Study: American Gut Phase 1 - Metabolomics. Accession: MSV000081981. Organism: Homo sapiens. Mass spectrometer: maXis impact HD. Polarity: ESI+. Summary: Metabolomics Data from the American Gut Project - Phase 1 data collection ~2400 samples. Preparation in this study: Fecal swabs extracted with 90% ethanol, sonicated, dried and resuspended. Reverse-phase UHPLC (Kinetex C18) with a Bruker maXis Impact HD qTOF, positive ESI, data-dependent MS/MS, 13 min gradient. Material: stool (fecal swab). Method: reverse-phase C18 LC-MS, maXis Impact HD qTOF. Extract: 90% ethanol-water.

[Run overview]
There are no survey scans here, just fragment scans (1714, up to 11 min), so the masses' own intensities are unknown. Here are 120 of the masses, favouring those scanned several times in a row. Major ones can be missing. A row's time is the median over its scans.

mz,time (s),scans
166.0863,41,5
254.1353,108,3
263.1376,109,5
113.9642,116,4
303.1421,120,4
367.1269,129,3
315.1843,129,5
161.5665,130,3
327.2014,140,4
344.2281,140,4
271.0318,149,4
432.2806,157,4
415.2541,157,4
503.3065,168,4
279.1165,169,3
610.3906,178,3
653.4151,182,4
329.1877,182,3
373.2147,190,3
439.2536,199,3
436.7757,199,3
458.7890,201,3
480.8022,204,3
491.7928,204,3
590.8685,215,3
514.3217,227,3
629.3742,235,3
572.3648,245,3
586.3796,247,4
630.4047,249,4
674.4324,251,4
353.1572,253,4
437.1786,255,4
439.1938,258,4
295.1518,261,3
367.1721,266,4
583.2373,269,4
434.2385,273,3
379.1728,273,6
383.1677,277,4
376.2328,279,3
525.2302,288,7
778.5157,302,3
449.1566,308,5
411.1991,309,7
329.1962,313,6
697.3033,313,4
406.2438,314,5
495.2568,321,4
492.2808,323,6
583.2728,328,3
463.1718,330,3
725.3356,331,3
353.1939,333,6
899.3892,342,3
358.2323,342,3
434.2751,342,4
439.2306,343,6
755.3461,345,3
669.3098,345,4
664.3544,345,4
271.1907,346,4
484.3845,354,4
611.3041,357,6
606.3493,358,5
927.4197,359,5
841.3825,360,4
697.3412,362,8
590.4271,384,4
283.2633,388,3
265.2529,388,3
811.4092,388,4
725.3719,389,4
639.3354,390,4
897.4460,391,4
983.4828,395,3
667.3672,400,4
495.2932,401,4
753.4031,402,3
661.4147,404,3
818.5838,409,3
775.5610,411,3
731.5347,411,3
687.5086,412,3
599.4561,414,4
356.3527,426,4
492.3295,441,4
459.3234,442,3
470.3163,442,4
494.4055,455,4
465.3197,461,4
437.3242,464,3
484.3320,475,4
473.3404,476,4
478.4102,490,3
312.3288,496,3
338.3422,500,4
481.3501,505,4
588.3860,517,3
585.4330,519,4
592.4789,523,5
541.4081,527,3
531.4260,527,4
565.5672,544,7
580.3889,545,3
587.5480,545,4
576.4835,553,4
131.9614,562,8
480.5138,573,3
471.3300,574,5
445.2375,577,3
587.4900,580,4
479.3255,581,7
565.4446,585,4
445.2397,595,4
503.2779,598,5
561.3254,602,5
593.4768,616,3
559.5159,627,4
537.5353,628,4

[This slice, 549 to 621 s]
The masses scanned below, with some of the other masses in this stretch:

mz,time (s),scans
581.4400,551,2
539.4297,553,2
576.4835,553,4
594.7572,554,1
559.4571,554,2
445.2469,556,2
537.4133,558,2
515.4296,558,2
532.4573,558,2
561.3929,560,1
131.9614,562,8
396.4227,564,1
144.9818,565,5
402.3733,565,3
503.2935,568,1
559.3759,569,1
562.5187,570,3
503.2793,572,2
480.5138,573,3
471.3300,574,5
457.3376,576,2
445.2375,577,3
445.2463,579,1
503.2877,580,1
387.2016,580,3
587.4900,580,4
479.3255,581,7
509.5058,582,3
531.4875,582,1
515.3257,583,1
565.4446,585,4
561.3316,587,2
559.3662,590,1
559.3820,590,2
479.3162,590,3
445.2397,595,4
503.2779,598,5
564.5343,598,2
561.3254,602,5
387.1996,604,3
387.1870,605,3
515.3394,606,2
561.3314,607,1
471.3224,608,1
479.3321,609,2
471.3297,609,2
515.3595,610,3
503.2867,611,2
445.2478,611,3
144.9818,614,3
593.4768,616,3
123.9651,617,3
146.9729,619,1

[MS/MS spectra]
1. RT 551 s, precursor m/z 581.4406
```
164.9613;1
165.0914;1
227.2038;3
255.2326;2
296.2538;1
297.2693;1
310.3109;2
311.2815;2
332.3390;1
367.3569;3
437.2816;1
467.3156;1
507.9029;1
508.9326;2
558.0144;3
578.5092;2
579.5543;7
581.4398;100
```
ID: Tentative composition C32H62NaO7+. Another ion of the same compound would help confirm this.

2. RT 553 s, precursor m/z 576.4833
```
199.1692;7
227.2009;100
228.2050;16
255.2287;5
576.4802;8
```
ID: Tentatively CCCCCCCCCCCC(=O)OCCOCCOCCOCCOC(=O)CCCCCCCCCCC or a related isomer (C32H62O7, [M+NH4]+). Likely class: Glycerolipids.
Peak assignments:
  576.4802 C32H66NO7+ precursor
  227.2009 C14H27O2+
  199.1692 C12H23O2+

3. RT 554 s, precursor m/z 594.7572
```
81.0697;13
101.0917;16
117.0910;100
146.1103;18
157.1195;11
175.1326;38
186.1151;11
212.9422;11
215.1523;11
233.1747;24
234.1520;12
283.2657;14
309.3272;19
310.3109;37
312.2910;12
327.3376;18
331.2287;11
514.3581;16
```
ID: Small ions: 81.0697 C6H9+. No formula scored well. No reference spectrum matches.

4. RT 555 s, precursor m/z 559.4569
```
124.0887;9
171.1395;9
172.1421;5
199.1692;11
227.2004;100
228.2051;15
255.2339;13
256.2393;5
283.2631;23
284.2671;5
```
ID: Appears at about the same time as scan 2, and together they fit one molecule, C32H62O7, as [M+NH4]+ there and [M+H]+ here. That would make the ion C32H63O7+.
Peak assignments:
  283.2631 C18H35O2+
  227.2004 C14H27O2+
  199.1692 C12H23O2+

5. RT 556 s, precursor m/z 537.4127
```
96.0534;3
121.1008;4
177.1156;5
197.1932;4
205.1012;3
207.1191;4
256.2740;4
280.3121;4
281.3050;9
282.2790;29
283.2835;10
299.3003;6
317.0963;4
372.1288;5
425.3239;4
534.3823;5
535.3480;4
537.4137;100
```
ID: Tentative composition C30H58NaO6+. Another ion of the same compound would help confirm this.

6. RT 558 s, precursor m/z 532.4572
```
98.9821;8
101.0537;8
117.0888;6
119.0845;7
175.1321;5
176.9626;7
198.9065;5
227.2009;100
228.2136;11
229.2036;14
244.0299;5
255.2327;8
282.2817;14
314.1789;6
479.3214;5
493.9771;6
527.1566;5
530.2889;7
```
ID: Tentative composition C30H62NO6+.
Peak assignments:
  255.2327 C16H31O2+
  227.2009 C14H27O2+
  175.1321 C9H19O3+
  119.0845 C9H11+

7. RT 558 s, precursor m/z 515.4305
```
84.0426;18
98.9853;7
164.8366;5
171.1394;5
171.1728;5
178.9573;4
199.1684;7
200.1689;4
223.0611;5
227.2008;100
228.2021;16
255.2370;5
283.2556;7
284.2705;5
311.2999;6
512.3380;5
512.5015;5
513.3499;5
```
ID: Tentative composition C30H59O6+.
Peak assignments:
  227.2008 C14H27O2+
  199.1684 C12H23O2+

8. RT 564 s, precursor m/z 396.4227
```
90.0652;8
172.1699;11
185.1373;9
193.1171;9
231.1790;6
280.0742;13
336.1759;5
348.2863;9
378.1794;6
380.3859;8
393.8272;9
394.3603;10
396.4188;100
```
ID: Tentative composition C26H54NO+. A better scan would help confirm this.

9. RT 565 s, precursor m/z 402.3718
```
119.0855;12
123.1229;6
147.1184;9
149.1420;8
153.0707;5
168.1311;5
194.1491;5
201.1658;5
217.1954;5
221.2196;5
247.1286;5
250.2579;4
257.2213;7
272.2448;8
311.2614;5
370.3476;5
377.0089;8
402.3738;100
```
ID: Tentative composition C27H48NO+. A better scan would help confirm this.

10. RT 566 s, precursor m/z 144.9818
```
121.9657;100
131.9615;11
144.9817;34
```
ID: Reads as inorganic or metal-containing ion.

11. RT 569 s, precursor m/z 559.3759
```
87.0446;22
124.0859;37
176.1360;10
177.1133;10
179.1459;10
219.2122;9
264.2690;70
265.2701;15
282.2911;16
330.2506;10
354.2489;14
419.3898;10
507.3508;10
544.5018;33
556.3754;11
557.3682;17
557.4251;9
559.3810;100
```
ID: Small ions: 124.0859 C6H10N3+, 87.0446 C4H7O2+. No formula scored well. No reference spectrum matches.

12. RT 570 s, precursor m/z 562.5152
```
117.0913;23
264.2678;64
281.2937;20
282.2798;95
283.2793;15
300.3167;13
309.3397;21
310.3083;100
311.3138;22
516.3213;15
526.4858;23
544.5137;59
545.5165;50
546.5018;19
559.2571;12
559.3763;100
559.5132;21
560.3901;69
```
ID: Ion C36H68NO3+, likely [M+H]+ of C36H67NO3; structure open. A better scan would help confirm this.
Peak assignments:
  546.5018 C36H66O3+•
  545.5165 C36H67NO2+•
  310.3083 C20H40NO+
  282.2798 C18H36NO+
  264.2678 C18H34N+
  117.0913 C6H13O2+

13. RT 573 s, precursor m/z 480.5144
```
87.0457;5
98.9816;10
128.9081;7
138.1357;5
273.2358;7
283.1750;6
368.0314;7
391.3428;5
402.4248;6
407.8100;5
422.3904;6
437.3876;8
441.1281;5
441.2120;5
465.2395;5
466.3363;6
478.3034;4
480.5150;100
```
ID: Tentative composition C32H66NO+. A better scan would help confirm this.

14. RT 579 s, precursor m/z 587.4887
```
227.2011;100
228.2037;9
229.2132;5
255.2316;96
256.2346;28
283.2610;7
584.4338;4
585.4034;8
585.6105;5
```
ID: Tentative composition C34H67O7+. A better scan would help confirm this.
Peak assignments:
  283.2610 C18H35O2+
  255.2316 C16H31O2+
  227.2011 C14H27O2+

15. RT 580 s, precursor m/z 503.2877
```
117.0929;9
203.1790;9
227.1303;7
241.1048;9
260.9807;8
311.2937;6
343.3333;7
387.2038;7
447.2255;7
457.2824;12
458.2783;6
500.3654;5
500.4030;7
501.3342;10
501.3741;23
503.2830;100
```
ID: Mass differences fit CH2O2 to 457.2824, C4H8 to 447.2255. No formula scored well. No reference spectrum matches.

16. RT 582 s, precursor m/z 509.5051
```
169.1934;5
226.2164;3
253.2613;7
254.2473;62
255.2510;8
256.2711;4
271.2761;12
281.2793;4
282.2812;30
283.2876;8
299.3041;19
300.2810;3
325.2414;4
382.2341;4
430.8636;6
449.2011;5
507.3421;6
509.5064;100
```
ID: Tentative composition C32H65N2O2+. A better scan would help confirm this.
Peak assignments:
  509.5064 C32H65N2O2+ precursor
  299.3041 C18H39N2O+
  254.2473 C16H32NO+
  226.2164 C14H28NO+
Candidates for C32H64N2O2 [M+H]+, with the chance of each:
  N-[2-(tetradecanoylamino)ethyl]hexadecanamide, CCCCCCCCCCCCCCCC(=O)NCCNC(=O)CCCCCCCCCCCCC, p=0.11
  N-[4-(tetradecanoylamino)butyl]tetradecanamide, CCCCCCCCCCCCCC(=O)NCCCCNC(=O)CCCCCCCCCCCCC, p=0.03
  something else, p=0.86

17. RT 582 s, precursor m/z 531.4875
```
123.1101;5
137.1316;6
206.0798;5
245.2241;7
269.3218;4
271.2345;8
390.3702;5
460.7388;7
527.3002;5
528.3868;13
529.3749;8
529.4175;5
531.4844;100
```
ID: Tentative composition C32H64N2NaO2+. Another ion of the same compound would help confirm this.

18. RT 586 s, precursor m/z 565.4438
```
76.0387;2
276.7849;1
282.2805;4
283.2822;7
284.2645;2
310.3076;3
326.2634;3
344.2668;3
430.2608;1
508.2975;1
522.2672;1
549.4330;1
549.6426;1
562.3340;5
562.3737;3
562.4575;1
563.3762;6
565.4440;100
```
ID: Tentative composition C32H62NaO6+. Another ion of the same compound would help confirm this.

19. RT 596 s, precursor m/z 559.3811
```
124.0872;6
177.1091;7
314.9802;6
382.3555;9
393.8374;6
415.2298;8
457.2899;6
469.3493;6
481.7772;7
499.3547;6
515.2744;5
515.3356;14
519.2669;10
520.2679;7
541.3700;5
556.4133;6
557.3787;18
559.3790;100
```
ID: Mass differences fit H2O to 541.3700. No formula scored well. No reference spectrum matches.

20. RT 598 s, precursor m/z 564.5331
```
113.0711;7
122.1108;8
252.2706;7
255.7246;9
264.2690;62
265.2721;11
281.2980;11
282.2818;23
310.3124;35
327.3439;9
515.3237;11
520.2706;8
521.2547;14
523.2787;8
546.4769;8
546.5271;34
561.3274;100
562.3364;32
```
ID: Tentative composition C36H70NO3+.

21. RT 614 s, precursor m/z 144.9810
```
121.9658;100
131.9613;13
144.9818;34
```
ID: Reads as inorganic or metal-containing ion.

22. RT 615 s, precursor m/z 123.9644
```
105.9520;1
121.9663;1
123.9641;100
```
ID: Reads as inorganic or metal-containing ion. A better scan would help confirm this.

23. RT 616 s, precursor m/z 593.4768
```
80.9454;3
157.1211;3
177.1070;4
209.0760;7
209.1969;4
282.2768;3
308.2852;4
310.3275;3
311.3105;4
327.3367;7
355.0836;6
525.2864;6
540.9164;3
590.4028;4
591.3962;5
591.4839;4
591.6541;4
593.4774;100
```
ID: Tentative composition C36H65O6+. A better scan would help confirm this.

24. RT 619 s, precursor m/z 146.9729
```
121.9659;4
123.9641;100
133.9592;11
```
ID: Reads as inorganic or metal-containing ion.

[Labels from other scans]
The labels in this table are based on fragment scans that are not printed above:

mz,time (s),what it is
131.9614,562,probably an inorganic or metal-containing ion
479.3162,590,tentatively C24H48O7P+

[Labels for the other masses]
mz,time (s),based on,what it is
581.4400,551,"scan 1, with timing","probably [M+Na]+ of the molecule that gives 576.4835 (C32H62O7), usually a lab contaminant"
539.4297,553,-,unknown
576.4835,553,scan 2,"tentatively CCCCCCCCCCCC(=O)OCCOCCOCCOCCOC(=O)CCCCCCCCCCC or an isomer, C32H62O7 [M+NH4]+, usually a lab contaminant"
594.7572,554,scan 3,unknown
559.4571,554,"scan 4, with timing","probably [M+H]+ of the molecule that gives 576.4835 (C32H62O7), usually a lab contaminant"
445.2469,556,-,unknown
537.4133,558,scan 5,tentatively C30H58NaO6+
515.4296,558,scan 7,tentatively C30H59O6+
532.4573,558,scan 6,tentatively C30H62NO6+
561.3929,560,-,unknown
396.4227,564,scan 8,tentatively C26H54NO+
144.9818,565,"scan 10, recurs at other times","probably an inorganic or metal-containing ion (perhaps background, or a peak's tail)"
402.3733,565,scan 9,tentatively C27H48NO+
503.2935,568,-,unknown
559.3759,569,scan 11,unknown
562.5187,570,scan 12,probably C36H67NO3 [M+H]+
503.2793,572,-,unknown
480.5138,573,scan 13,tentatively C32H66NO+
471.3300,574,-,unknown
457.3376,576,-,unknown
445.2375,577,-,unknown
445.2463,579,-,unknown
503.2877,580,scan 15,unknown
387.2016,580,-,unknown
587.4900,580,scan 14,tentatively C34H67O7+
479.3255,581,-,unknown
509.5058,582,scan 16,tentatively C32H65N2O2+
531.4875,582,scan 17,tentatively C32H64N2NaO2+
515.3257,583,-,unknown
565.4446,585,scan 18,tentatively C32H62NaO6+
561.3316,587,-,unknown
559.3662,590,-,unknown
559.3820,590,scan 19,unknown
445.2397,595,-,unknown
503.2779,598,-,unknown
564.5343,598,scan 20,tentatively C36H70NO3+
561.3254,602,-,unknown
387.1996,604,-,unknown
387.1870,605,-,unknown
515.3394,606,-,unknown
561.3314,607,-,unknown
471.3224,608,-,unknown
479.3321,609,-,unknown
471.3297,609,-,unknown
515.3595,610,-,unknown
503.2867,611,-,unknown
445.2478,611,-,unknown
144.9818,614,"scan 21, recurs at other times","probably an inorganic or metal-containing ion (perhaps background, or a peak's tail)"
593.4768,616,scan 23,tentatively C36H65O6+
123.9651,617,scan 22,probably an inorganic or metal-containing ion
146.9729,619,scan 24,probably an inorganic or metal-containing ion

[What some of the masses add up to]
- At 553 s, 3 masses probably come from one molecule, tentatively CCCCCCCCCCCC(=O)OCCOCCOCCOCCOC(=O)CCCCCCCCCCC or an isomer (C32H62O7), usually a lab contaminant: 576.4835 [M+NH4]+, 559.4571 [M+H]+ and 581.4400 [M+Na]+.